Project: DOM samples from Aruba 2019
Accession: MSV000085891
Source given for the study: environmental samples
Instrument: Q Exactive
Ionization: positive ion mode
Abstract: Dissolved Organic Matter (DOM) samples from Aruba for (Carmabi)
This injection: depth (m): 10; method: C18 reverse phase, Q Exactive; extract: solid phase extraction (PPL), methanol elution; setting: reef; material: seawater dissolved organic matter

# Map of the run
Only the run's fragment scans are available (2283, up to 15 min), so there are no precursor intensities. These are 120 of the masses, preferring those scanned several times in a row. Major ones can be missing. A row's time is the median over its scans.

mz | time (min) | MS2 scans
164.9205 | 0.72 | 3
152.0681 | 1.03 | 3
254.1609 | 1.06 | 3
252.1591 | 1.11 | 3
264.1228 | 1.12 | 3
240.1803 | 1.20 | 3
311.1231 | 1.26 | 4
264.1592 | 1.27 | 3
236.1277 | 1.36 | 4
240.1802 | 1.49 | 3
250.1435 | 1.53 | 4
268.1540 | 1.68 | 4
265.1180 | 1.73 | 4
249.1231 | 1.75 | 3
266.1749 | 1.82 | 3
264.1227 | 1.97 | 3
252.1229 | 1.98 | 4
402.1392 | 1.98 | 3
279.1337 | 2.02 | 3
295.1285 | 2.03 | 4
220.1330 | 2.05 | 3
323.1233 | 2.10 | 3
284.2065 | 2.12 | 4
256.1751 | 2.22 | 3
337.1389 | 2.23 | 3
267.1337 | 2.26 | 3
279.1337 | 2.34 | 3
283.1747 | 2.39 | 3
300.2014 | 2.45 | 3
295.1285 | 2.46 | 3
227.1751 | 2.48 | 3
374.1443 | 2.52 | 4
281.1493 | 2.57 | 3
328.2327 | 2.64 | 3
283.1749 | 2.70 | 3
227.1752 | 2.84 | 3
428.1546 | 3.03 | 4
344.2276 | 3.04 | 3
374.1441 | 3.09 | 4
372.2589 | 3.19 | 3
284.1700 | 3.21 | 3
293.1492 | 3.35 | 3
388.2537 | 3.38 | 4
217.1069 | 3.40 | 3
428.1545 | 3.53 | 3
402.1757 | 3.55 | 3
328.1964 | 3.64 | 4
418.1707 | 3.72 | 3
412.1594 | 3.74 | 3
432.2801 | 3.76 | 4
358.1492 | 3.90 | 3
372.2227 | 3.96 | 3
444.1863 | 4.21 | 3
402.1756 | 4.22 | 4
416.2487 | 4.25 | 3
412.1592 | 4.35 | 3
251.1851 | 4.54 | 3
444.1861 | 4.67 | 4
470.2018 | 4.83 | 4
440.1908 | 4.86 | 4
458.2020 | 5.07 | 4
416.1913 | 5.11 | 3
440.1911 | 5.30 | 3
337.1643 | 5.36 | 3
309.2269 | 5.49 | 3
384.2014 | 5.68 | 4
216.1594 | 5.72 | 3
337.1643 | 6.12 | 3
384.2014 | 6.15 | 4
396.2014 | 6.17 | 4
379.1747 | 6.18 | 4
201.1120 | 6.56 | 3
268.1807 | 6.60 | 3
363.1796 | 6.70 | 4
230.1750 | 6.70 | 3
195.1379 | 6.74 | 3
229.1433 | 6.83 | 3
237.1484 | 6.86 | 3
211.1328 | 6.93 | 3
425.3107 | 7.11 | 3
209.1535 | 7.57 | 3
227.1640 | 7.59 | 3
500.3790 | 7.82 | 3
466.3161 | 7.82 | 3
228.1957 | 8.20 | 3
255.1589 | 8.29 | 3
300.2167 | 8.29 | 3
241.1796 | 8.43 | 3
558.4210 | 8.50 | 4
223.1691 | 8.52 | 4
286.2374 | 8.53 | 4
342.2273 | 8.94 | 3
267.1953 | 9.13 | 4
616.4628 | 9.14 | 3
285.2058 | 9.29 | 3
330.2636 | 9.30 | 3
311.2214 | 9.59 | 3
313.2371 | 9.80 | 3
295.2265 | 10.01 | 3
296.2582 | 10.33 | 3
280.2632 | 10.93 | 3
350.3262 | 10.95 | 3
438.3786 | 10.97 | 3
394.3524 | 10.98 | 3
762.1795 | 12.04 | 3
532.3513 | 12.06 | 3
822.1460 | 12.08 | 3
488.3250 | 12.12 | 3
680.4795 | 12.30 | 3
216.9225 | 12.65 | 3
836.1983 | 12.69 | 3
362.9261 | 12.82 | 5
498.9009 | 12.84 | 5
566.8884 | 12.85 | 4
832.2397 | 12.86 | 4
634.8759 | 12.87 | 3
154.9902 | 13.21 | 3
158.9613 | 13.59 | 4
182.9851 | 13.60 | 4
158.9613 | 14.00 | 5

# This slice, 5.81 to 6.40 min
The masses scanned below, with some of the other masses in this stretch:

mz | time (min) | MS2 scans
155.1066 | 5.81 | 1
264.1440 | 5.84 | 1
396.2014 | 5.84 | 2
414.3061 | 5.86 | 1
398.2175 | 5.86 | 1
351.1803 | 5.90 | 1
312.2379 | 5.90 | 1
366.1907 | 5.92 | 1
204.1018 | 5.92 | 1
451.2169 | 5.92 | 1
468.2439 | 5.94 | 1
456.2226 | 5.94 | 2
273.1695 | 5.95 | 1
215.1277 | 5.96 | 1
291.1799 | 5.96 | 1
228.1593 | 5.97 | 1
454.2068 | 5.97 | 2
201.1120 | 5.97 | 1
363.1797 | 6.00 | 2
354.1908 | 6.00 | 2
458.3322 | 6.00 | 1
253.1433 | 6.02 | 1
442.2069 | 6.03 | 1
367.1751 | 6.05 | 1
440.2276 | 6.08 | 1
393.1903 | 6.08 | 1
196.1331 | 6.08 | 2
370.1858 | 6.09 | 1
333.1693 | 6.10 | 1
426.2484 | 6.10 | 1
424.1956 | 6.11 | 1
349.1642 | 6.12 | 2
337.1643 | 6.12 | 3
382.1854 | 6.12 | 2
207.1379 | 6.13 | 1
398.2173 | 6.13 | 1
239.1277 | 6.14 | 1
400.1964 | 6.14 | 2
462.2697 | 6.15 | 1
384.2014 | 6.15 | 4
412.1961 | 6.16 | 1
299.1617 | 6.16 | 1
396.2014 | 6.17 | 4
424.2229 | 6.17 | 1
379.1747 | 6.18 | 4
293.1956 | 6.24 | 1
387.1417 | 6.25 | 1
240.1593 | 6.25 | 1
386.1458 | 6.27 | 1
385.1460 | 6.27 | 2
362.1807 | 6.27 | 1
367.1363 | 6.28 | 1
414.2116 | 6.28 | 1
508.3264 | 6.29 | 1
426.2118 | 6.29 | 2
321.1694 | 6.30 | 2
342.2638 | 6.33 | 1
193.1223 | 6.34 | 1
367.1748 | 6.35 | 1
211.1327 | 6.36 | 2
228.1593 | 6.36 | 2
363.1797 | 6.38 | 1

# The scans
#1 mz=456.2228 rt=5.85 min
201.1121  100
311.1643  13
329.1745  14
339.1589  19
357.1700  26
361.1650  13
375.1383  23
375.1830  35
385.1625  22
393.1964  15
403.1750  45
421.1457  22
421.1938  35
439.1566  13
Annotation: C22H34NO9+; most likely C22H30O9 as [M+NH4]+. No structure assigned. Estimated probability 0.89.
Peak assignments:
  m/z 201.1121 C10H17O4+
  m/z 311.1643 C20H23O3+
  m/z 329.1745 C20H25O4+
  m/z 339.1589 C21H23O4+
  m/z 357.1700 C21H25O5+
  m/z 361.1650 C20H25O6+
  m/z 403.1750 C22H27O7+ loss of 2 H2O + NH3

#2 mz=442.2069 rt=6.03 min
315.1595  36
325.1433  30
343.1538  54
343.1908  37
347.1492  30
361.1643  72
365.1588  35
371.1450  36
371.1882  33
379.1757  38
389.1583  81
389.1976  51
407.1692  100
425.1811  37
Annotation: C21H32NO9+; most likely C21H28O9 as [M+NH4]+. No structure assigned. Estimated probability 0.94.
Peak assignments:
  m/z 315.1595 C19H23O4+
  m/z 325.1433 C20H21O4+
  m/z 343.1538 C20H23O5+
  m/z 347.1492 C19H23O6+
  m/z 361.1643 C20H25O6+
  m/z 365.1588 C19H25O7+ loss of C2H7NO2
  m/z 379.1757 C20H27O7+ loss of CH5NO2
  m/z 425.1811 C21H29O9+ loss of NH3

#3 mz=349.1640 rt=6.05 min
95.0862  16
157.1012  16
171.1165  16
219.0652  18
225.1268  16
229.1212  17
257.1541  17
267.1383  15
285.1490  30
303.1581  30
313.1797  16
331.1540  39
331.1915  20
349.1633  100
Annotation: C19H25O6+; most likely C19H24O6 as [M+H]+. No structure assigned. Estimated probability 0.87.
Peak assignments:
  m/z 95.0862 C7H11+
  m/z 157.1012 C12H13+ loss of C7H12O6
  m/z 171.1165 C13H15+ loss of C6H10O6
  m/z 219.0652 C12H11O4+ loss of C7H14O2
  m/z 225.1268 C16H17O+ loss of C3H8O5
  m/z 257.1541 C17H21O2+ loss of C2H4O4
  m/z 267.1383 C18H19O2+
  m/z 285.1490 C18H21O3+ loss of CH2O2 + H2O
  m/z 331.1540 C19H23O5+ loss of H2O
  m/z 349.1633 precursor

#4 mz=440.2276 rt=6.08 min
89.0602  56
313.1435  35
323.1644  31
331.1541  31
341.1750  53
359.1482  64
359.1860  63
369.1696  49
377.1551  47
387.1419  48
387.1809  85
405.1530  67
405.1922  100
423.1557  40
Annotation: C22H34NO8+; most likely C22H30O8 as [M+NH4]+. No structure assigned. Estimated probability 0.90.
Peak assignments:
  m/z 89.0602 C4H9O2+
  m/z 313.1435 C19H21O4+
  m/z 323.1644 C21H23O3+
  m/z 331.1541 C19H23O5+
  m/z 341.1750 C21H25O4+
  m/z 359.1860 C21H27O5+
  m/z 369.1696 C22H25O5+
  m/z 387.1809 C22H27O6+ loss of 2 H2O + NH3
  m/z 405.1922 C22H29O7+ loss of H2O + NH3

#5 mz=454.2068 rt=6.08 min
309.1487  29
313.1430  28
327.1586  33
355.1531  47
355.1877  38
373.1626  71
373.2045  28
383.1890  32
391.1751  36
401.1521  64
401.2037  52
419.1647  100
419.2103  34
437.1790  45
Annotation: Composition C22H32NO9+; not identified further. Estimated probability 1.00.
Peak assignments:
  m/z 309.1487 C20H21O3+
  m/z 313.1430 C19H21O4+
  m/z 327.1586 C20H23O4+
  m/z 391.1751 C21H27O7+ loss of CH5NO2
  m/z 401.2037 C19H31NO8+•

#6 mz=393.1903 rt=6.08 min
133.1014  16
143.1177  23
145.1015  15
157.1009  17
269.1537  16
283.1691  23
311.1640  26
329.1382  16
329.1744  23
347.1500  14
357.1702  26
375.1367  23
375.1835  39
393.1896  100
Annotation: C21H29O7+; most likely C21H28O7 as [M+H]+. No structure assigned. Estimated probability 0.78. Likely class: Prenol lipids.
Peak assignments:
  m/z 133.1014 C10H13+
  m/z 145.1015 C11H13+
  m/z 157.1009 C12H13+
  m/z 269.1537 C18H21O2+ loss of C3H8O5
  m/z 283.1691 C19H23O2+ loss of C2H6O5
  m/z 311.1640 C20H23O3+
  m/z 329.1382 C19H21O5+
  m/z 329.1744 C20H25O4+ loss of CH2O2 + H2O
  m/z 347.1500 C19H23O6+ loss of C2H6O
  m/z 357.1702 C21H25O5+ loss of 2 H2O
  m/z 393.1896 precursor

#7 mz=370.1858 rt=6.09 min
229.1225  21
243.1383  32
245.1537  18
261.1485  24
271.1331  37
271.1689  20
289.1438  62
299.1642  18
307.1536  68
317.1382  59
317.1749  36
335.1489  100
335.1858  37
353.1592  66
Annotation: C18H28NO7+; most likely C18H24O7 as [M+NH4]+. No structure assigned. Estimated probability 0.97.
Peak assignments:
  m/z 229.1225 C15H17O2+
  m/z 243.1383 C16H19O2+
  m/z 245.1537 C16H21O2+ loss of C2H7NO5
  m/z 261.1485 C16H21O3+ loss of C2H7NO4
  m/z 271.1331 C17H19O3+
  m/z 289.1438 C17H21O4+
  m/z 307.1536 C17H23O5+ loss of CH5NO2
  m/z 317.1382 C18H21O5+ loss of 2 H2O + NH3
  m/z 335.1489 C18H23O6+ loss of H2O + NH3
  m/z 353.1592 C18H25O7+ loss of NH3

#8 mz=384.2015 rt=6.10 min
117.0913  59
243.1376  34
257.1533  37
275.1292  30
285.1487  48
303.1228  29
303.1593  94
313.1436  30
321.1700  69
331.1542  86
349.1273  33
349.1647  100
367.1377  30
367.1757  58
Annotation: C19H30NO7+; most likely C19H26O7 as [M+NH4]+. No structure assigned. Estimated probability 0.96.
Peak assignments:
  m/z 117.0913 C6H13O2+
  m/z 243.1376 C16H19O2+
  m/z 257.1533 C17H21O2+
  m/z 285.1487 C18H21O3+
  m/z 303.1228 C17H19O5+
  m/z 303.1593 C18H23O4+
  m/z 313.1436 C19H21O4+
  m/z 321.1700 C18H25O5+ loss of CH5NO2
  m/z 331.1542 C19H23O5+ loss of 2 H2O + NH3
  m/z 349.1647 C19H25O6+ loss of H2O + NH3
  m/z 367.1757 C19H27O7+ loss of NH3

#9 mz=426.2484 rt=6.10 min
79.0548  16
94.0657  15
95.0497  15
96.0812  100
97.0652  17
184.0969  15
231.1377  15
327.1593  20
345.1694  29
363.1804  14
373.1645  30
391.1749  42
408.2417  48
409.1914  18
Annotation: Low-mass fragments fit 97.0652 C6H9O+, 96.0812 C6H10N+, 95.0497 C6H7O+, 94.0657 C6H8N+, 79.0548 C6H7+.

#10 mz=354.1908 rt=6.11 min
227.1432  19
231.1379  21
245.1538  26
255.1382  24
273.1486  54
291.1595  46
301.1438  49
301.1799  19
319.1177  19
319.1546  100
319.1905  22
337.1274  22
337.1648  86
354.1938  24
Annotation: Composition C18H28NO6+; not identified further. Estimated probability 1.00.
Peak assignments:
  m/z 227.1432 C16H19O+
  m/z 231.1379 C15H19O2+ loss of C3H9NO4
  m/z 245.1538 C16H21O2+ loss of C2H7NO4
  m/z 255.1382 C17H19O2+
  m/z 273.1486 C17H21O3+
  m/z 291.1595 C17H23O4+ loss of CH5NO2
  m/z 301.1438 C18H21O4+ loss of 2 H2O + NH3
  m/z 319.1546 C18H23O5+ loss of H2O + NH3
  m/z 337.1648 C18H25O6+ loss of NH3
  m/z 354.1938 precursor

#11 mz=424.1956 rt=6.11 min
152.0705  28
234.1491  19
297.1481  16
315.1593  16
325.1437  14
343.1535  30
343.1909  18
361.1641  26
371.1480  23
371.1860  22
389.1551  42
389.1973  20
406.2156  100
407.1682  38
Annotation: Composition C21H30NO8+; not identified further.

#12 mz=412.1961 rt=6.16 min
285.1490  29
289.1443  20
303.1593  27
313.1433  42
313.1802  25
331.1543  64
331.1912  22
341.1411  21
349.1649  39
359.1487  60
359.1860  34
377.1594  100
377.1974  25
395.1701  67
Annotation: C20H30NO8+; most likely C20H26O8 as [M+NH4]+. No structure assigned. Estimated probability 0.96.
Peak assignments:
  m/z 285.1490 C18H21O3+
  m/z 289.1443 C17H21O4+ loss of C3H9NO4
  m/z 303.1593 C18H23O4+ loss of C2H7NO4
  m/z 313.1433 C19H21O4+
  m/z 331.1543 C19H23O5+
  m/z 349.1649 C19H25O6+ loss of CH5NO2
  m/z 359.1487 C20H23O6+ loss of 2 H2O + NH3
  m/z 377.1594 C20H25O7+ loss of H2O + NH3
  m/z 395.1701 C20H27O8+ loss of NH3

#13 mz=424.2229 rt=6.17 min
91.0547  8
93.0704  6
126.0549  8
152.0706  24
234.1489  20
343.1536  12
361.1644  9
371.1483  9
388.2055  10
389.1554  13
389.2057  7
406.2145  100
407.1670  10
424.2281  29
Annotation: Low-mass fragments fit 152.0706 C8H10NO2+, 126.0549 C6H8NO2+, 93.0704 C7H9+, 91.0547 C7H7+.

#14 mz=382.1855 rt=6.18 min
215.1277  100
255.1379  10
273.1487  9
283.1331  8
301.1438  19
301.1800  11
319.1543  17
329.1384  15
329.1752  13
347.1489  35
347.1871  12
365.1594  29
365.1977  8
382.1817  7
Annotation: C19H28NO7+; most likely C19H24O7 as [M+NH4]+. No structure assigned. Estimated probability 0.93.
Peak assignments:
  m/z 215.1277 C11H19O4+ loss of C8H9NO3
  m/z 255.1379 C17H19O2+
  m/z 273.1487 C17H21O3+ loss of C2H7NO4
  m/z 283.1331 C18H19O3+
  m/z 301.1438 C18H21O4+
  m/z 319.1543 C18H23O5+ loss of CH5NO2
  m/z 329.1384 C19H21O5+ loss of 2 H2O + NH3
  m/z 347.1489 C19H23O6+ loss of H2O + NH3
  m/z 365.1594 C19H25O7+ loss of NH3

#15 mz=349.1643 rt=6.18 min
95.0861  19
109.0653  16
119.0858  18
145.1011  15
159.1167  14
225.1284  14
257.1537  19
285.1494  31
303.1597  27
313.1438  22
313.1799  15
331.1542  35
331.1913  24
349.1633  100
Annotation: Comes out with scan 8, and together they fit one molecule, C19H26O7, as [M+NH4]+ there and [M+H-H2O]+ here. That would make the ion C19H25O6+.
Peak assignments:
  m/z 95.0861 C7H11+
  m/z 109.0653 C7H9O+
  m/z 119.0858 C9H11+
  m/z 145.1011 C11H13+
  m/z 159.1167 C12H15+ loss of C7H10O6
  m/z 225.1284 C16H17O+ loss of C3H8O5
  m/z 257.1537 C17H21O2+ loss of C2H4O4
  m/z 285.1494 C18H21O3+ loss of CH2O2 + H2O
  m/z 303.1597 C18H23O4+ loss of CH2O2
  m/z 313.1438 C19H21O4+ loss of 2 H2O
  m/z 331.1542 C19H23O5+ loss of H2O
  m/z 349.1633 precursor

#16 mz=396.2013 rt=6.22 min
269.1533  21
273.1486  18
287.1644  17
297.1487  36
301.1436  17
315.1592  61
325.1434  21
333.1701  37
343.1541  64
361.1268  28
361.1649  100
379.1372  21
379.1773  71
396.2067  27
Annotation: C20H30NO7+; most likely C20H26O7 as [M+NH4]+. No structure assigned. Estimated probability 0.97.
Peak assignments:
  m/z 269.1533 C18H21O2+
  m/z 273.1486 C17H21O3+ loss of C3H9NO4
  m/z 287.1644 C18H23O3+ loss of C2H7NO4
  m/z 297.1487 C19H21O3+
  m/z 301.1436 C18H21O4+
  m/z 315.1592 C19H23O4+
  m/z 325.1434 C20H21O4+
  m/z 333.1701 C19H25O5+ loss of CH5NO2
  m/z 343.1541 C20H23O5+ loss of 2 H2O + NH3
  m/z 361.1649 C20H25O6+ loss of H2O + NH3
  m/z 396.2067 precursor

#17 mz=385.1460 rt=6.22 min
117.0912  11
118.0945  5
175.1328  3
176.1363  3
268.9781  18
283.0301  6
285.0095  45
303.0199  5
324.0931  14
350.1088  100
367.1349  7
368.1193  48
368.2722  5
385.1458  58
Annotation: Best ion formula, uncertain: C16H26NaO9+. This scan alone may not settle the call.

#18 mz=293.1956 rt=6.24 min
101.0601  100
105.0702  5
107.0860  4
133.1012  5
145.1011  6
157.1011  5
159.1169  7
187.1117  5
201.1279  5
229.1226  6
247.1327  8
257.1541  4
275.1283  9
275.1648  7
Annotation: C14H29O6+; most likely C14H28O6 as [M+H]+. No structure assigned. Estimated probability 0.89.
Peak assignments:
  m/z 101.0601 C5H9O2+ loss of C9H20O4
  m/z 105.0702 C8H9+
  m/z 107.0860 C8H11+
  m/z 133.1012 C10H13+
  m/z 145.1011 C11H13+
  m/z 157.1011 C12H13+
  m/z 159.1169 C12H15+

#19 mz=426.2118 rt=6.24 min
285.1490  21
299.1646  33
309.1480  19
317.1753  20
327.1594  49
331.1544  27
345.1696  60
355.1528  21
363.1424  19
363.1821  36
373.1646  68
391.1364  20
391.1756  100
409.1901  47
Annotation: C21H32NO8+; most likely C21H28O8 as [M+NH4]+. No structure assigned. Estimated probability 0.96.
Peak assignments:
  m/z 285.1490 C18H21O3+
  m/z 299.1646 C19H23O3+
  m/z 309.1480 C20H21O3+
  m/z 317.1753 C19H25O4+ loss of C2H7NO4
  m/z 327.1594 C20H23O4+
  m/z 331.1544 C19H23O5+
  m/z 345.1696 C20H25O5+
  m/z 373.1646 C21H25O6+ loss of 2 H2O + NH3
  m/z 391.1756 C21H27O7+ loss of H2O + NH3

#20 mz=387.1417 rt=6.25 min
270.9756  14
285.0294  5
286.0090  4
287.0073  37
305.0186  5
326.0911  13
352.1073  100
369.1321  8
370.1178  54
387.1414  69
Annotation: Best ion formula, uncertain: C19H24NaO7+. This ion alone may not settle the call.

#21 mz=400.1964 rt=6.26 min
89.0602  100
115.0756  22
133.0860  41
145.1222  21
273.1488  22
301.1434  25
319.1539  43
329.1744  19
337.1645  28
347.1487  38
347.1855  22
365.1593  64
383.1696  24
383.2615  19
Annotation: C19H30NO8+; most likely C19H26O8 as [M+NH4]+. No structure assigned. Estimated probability 0.91.
Peak assignments:
  m/z 89.0602 C4H9O2+
  m/z 115.0756 C6H11O2+
  m/z 133.0860 C6H13O3+
  m/z 145.1222 C8H17O2+
  m/z 273.1488 C17H21O3+
  m/z 301.1434 C18H21O4+
  m/z 319.1539 C18H23O5+
  m/z 337.1645 C18H25O6+ loss of CH5NO2
  m/z 347.1487 C19H23O6+ loss of 2 H2O + NH3
  m/z 365.1593 C19H25O7+ loss of H2O + NH3
  m/z 383.1696 C19H27O8+ loss of NH3

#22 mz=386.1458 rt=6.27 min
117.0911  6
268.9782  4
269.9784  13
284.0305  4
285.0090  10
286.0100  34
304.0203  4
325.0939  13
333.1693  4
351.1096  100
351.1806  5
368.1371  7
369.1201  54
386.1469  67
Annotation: Neutral losses: NH3 to 369.1201, H2O + NH3 to 351.1096. Low-mass fragments fit 117.0911 C6H13O2+.

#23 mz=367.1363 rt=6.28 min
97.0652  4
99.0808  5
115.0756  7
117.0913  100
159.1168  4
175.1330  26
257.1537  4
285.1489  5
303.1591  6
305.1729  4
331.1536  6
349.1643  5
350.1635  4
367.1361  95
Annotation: Best ion formula, uncertain: C16H24NaO8+. This ion alone may not settle the call. Estimated probability 0.87.
Peak assignments:
  m/z 97.0652 C6H9O+
  m/z 99.0808 C6H11O+
  m/z 115.0756 C6H11O2+
  m/z 117.0913 C6H13O2+
  m/z 175.1330 C9H19O3+ loss of C7H5NaO5
  m/z 367.1361 precursor

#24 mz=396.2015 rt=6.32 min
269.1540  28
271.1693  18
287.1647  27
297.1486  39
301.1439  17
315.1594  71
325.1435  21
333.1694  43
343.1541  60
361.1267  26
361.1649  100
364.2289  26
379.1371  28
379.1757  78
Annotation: C20H30NO7+; most likely C20H26O7 as [M+NH4]+. No structure assigned. Estimated probability 0.96.
Peak assignments:
  m/z 269.1540 C18H21O2+
  m/z 271.1693 C18H23O2+ loss of C2H7NO5
  m/z 287.1647 C18H23O3+ loss of C2H7NO4
  m/z 297.1486 C19H21O3+
  m/z 301.1439 C18H21O4+
  m/z 315.1594 C19H23O4+
  m/z 325.1435 C20H21O4+
  m/z 333.1694 C19H25O5+ loss of CH5NO2
  m/z 343.1541 C20H23O5+ loss of 2 H2O + NH3
  m/z 361.1649 C20H25O6+ loss of H2O + NH3
  m/z 379.1757 C20H27O7+ loss of NH3

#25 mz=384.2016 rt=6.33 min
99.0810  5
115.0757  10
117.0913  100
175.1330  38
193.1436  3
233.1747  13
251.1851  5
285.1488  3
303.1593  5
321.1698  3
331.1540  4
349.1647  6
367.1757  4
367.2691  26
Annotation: C19H30NO7+; most likely C19H26O7 as [M+NH4]+. No structure assigned. Estimated probability 0.90.
Peak assignments:
  m/z 99.0810 C6H11O+
  m/z 115.0757 C6H11O2+
  m/z 117.0913 C6H13O2+
  m/z 175.1330 C9H19O3+
  m/z 233.1747 C12H25O4+ loss of C7H5NO3
  m/z 303.1593 C18H23O4+
  m/z 349.1647 C19H25O6+ loss of H2O + NH3

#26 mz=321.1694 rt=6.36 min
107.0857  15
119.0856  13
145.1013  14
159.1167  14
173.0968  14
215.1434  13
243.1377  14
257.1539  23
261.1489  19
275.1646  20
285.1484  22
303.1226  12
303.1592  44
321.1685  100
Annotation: Composition C18H25O5+; not identified further. Estimated probability 1.00.
Peak assignments:
  m/z 107.0857 C8H11+
  m/z 119.0856 C9H11+
  m/z 145.1013 C11H13+ loss of C7H12O5
  m/z 159.1167 C12H15+ loss of C6H10O5
  m/z 173.0968 C12H13O+ loss of C6H12O4
  m/z 215.1434 C15H19O+ loss of C3H6O4
  m/z 243.1377 C16H19O2+ loss of C2H6O3
  m/z 257.1539 C17H21O2+ loss of CH2O2 + H2O
  m/z 261.1489 C16H21O3+ loss of C2H4O2
  m/z 275.1646 C17H23O3+ loss of CH2O2
  m/z 285.1484 C18H21O3+ loss of 2 H2O
  m/z 303.1592 C18H23O4+ loss of H2O
  m/z 321.1685 precursor

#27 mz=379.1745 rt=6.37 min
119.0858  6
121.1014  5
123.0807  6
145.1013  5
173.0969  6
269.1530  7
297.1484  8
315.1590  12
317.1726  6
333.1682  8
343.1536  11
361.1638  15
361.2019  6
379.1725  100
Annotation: Elutes with scan 16, and the two masses fit one molecule, C20H26O7, as [M+NH4]+ there and [M+H]+ here. Going by this scan only: Neutral losses: H2O to 361.1638, 2 H2O to 343.1536, CH2O2 + H2O to 315.1590. Low-mass fragments fit 145.1013 C11H13+, 123.0807 C8H11O+, 121.1014 C9H13+, 119.0858 C9H11+.

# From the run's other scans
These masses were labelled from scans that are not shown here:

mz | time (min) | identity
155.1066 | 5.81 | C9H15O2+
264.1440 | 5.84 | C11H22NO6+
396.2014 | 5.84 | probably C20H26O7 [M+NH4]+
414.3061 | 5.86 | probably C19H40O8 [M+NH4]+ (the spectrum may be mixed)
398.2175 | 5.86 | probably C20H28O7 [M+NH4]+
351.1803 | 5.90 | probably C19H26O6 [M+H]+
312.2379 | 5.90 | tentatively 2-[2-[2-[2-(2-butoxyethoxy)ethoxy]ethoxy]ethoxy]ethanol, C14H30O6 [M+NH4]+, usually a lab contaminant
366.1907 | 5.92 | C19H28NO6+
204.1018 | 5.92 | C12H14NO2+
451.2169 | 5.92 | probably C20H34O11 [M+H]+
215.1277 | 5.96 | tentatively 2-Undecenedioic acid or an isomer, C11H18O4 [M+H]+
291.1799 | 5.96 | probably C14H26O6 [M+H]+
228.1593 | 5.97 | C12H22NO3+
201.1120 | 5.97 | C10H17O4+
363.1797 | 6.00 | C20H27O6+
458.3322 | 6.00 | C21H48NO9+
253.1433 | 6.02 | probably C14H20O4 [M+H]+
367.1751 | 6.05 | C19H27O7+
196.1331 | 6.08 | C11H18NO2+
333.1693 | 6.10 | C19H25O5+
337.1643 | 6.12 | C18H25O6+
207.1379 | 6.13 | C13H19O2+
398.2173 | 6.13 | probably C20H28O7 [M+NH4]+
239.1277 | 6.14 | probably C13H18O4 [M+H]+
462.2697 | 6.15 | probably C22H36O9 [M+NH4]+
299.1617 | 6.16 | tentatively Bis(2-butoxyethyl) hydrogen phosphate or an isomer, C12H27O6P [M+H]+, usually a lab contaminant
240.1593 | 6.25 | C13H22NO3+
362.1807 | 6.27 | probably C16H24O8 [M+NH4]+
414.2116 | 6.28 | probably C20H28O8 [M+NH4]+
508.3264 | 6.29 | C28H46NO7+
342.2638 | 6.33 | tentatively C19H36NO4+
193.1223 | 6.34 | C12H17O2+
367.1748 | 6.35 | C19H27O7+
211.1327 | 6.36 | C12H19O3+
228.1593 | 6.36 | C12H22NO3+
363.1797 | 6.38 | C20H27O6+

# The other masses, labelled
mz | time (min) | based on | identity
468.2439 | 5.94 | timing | probably [M+NH4]+ of the molecule that gives 451.2169 (C20H34O11)
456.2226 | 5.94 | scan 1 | probably C22H30O9 [M+NH4]+
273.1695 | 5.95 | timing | probably [M+H-H2O]+ of the molecule that gives 291.1799 (C14H26O6)
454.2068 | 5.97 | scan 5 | C22H32NO9+
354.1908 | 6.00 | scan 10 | C18H28NO6+
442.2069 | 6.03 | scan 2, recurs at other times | probably C21H28O9 [M+NH4]+ (perhaps background, or a peak's tail)
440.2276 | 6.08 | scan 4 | probably C22H30O8 [M+NH4]+
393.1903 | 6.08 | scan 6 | probably C21H28O7 [M+H]+
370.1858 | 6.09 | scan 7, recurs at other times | probably C18H24O7 [M+NH4]+ (perhaps background, or a peak's tail)
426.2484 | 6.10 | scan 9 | unknown
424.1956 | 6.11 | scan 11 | probably C21H30NO8+
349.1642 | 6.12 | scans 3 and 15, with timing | probably [M+H-H2O]+ of the molecule that gives 384.2014 (C19H26O7)
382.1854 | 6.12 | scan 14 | probably C19H24O7 [M+NH4]+
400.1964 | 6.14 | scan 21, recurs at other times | probably C19H26O8 [M+NH4]+ (perhaps background, or a peak's tail)
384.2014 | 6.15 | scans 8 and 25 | probably C19H26O7 [M+NH4]+
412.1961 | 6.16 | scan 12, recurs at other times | probably C20H26O8 [M+NH4]+ (perhaps background, or a peak's tail)
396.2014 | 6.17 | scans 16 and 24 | probably C20H26O7 [M+NH4]+
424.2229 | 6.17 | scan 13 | unknown
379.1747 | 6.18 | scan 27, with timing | probably [M+H]+ of the molecule that gives 396.2014 (C20H26O7)
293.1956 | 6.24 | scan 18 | probably C14H28O6 [M+H]+
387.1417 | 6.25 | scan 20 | tentatively C19H24NaO7+
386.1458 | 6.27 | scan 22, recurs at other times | unknown (perhaps background, or a peak's tail)
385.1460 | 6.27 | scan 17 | tentatively C16H26NaO9+
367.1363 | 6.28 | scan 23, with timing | probably [M+Na]+ of the molecule that gives 362.1807 (C16H24O8)
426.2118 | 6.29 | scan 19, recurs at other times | probably C21H28O8 [M+NH4]+ (perhaps background, or a peak's tail)
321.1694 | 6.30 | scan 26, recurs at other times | C18H25O5+ (perhaps background, or a peak's tail)

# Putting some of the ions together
- At 5.92 min, 2 masses probably come from one molecule, C20H34O11: 451.2169 [M+H]+ and 468.2439 [M+NH4]+.
- At 5.96 min, 2 masses probably come from one molecule, C14H26O6: 291.1799 [M+H]+ and 273.1695 [M+H-H2O]+.
- At 6.15 min, 2 masses probably come from one molecule, C19H26O7: 384.2014 [M+NH4]+ and 349.1642 [M+H-H2O]+.
- At 6.17 min, 2 masses probably come from one molecule, C20H26O7: 396.2014 [M+NH4]+ and 379.1747 [M+H]+.
- At 6.27 min, 2 masses probably come from one molecule, C16H24O8: 362.1807 [M+NH4]+ and 367.1363 [M+Na]+.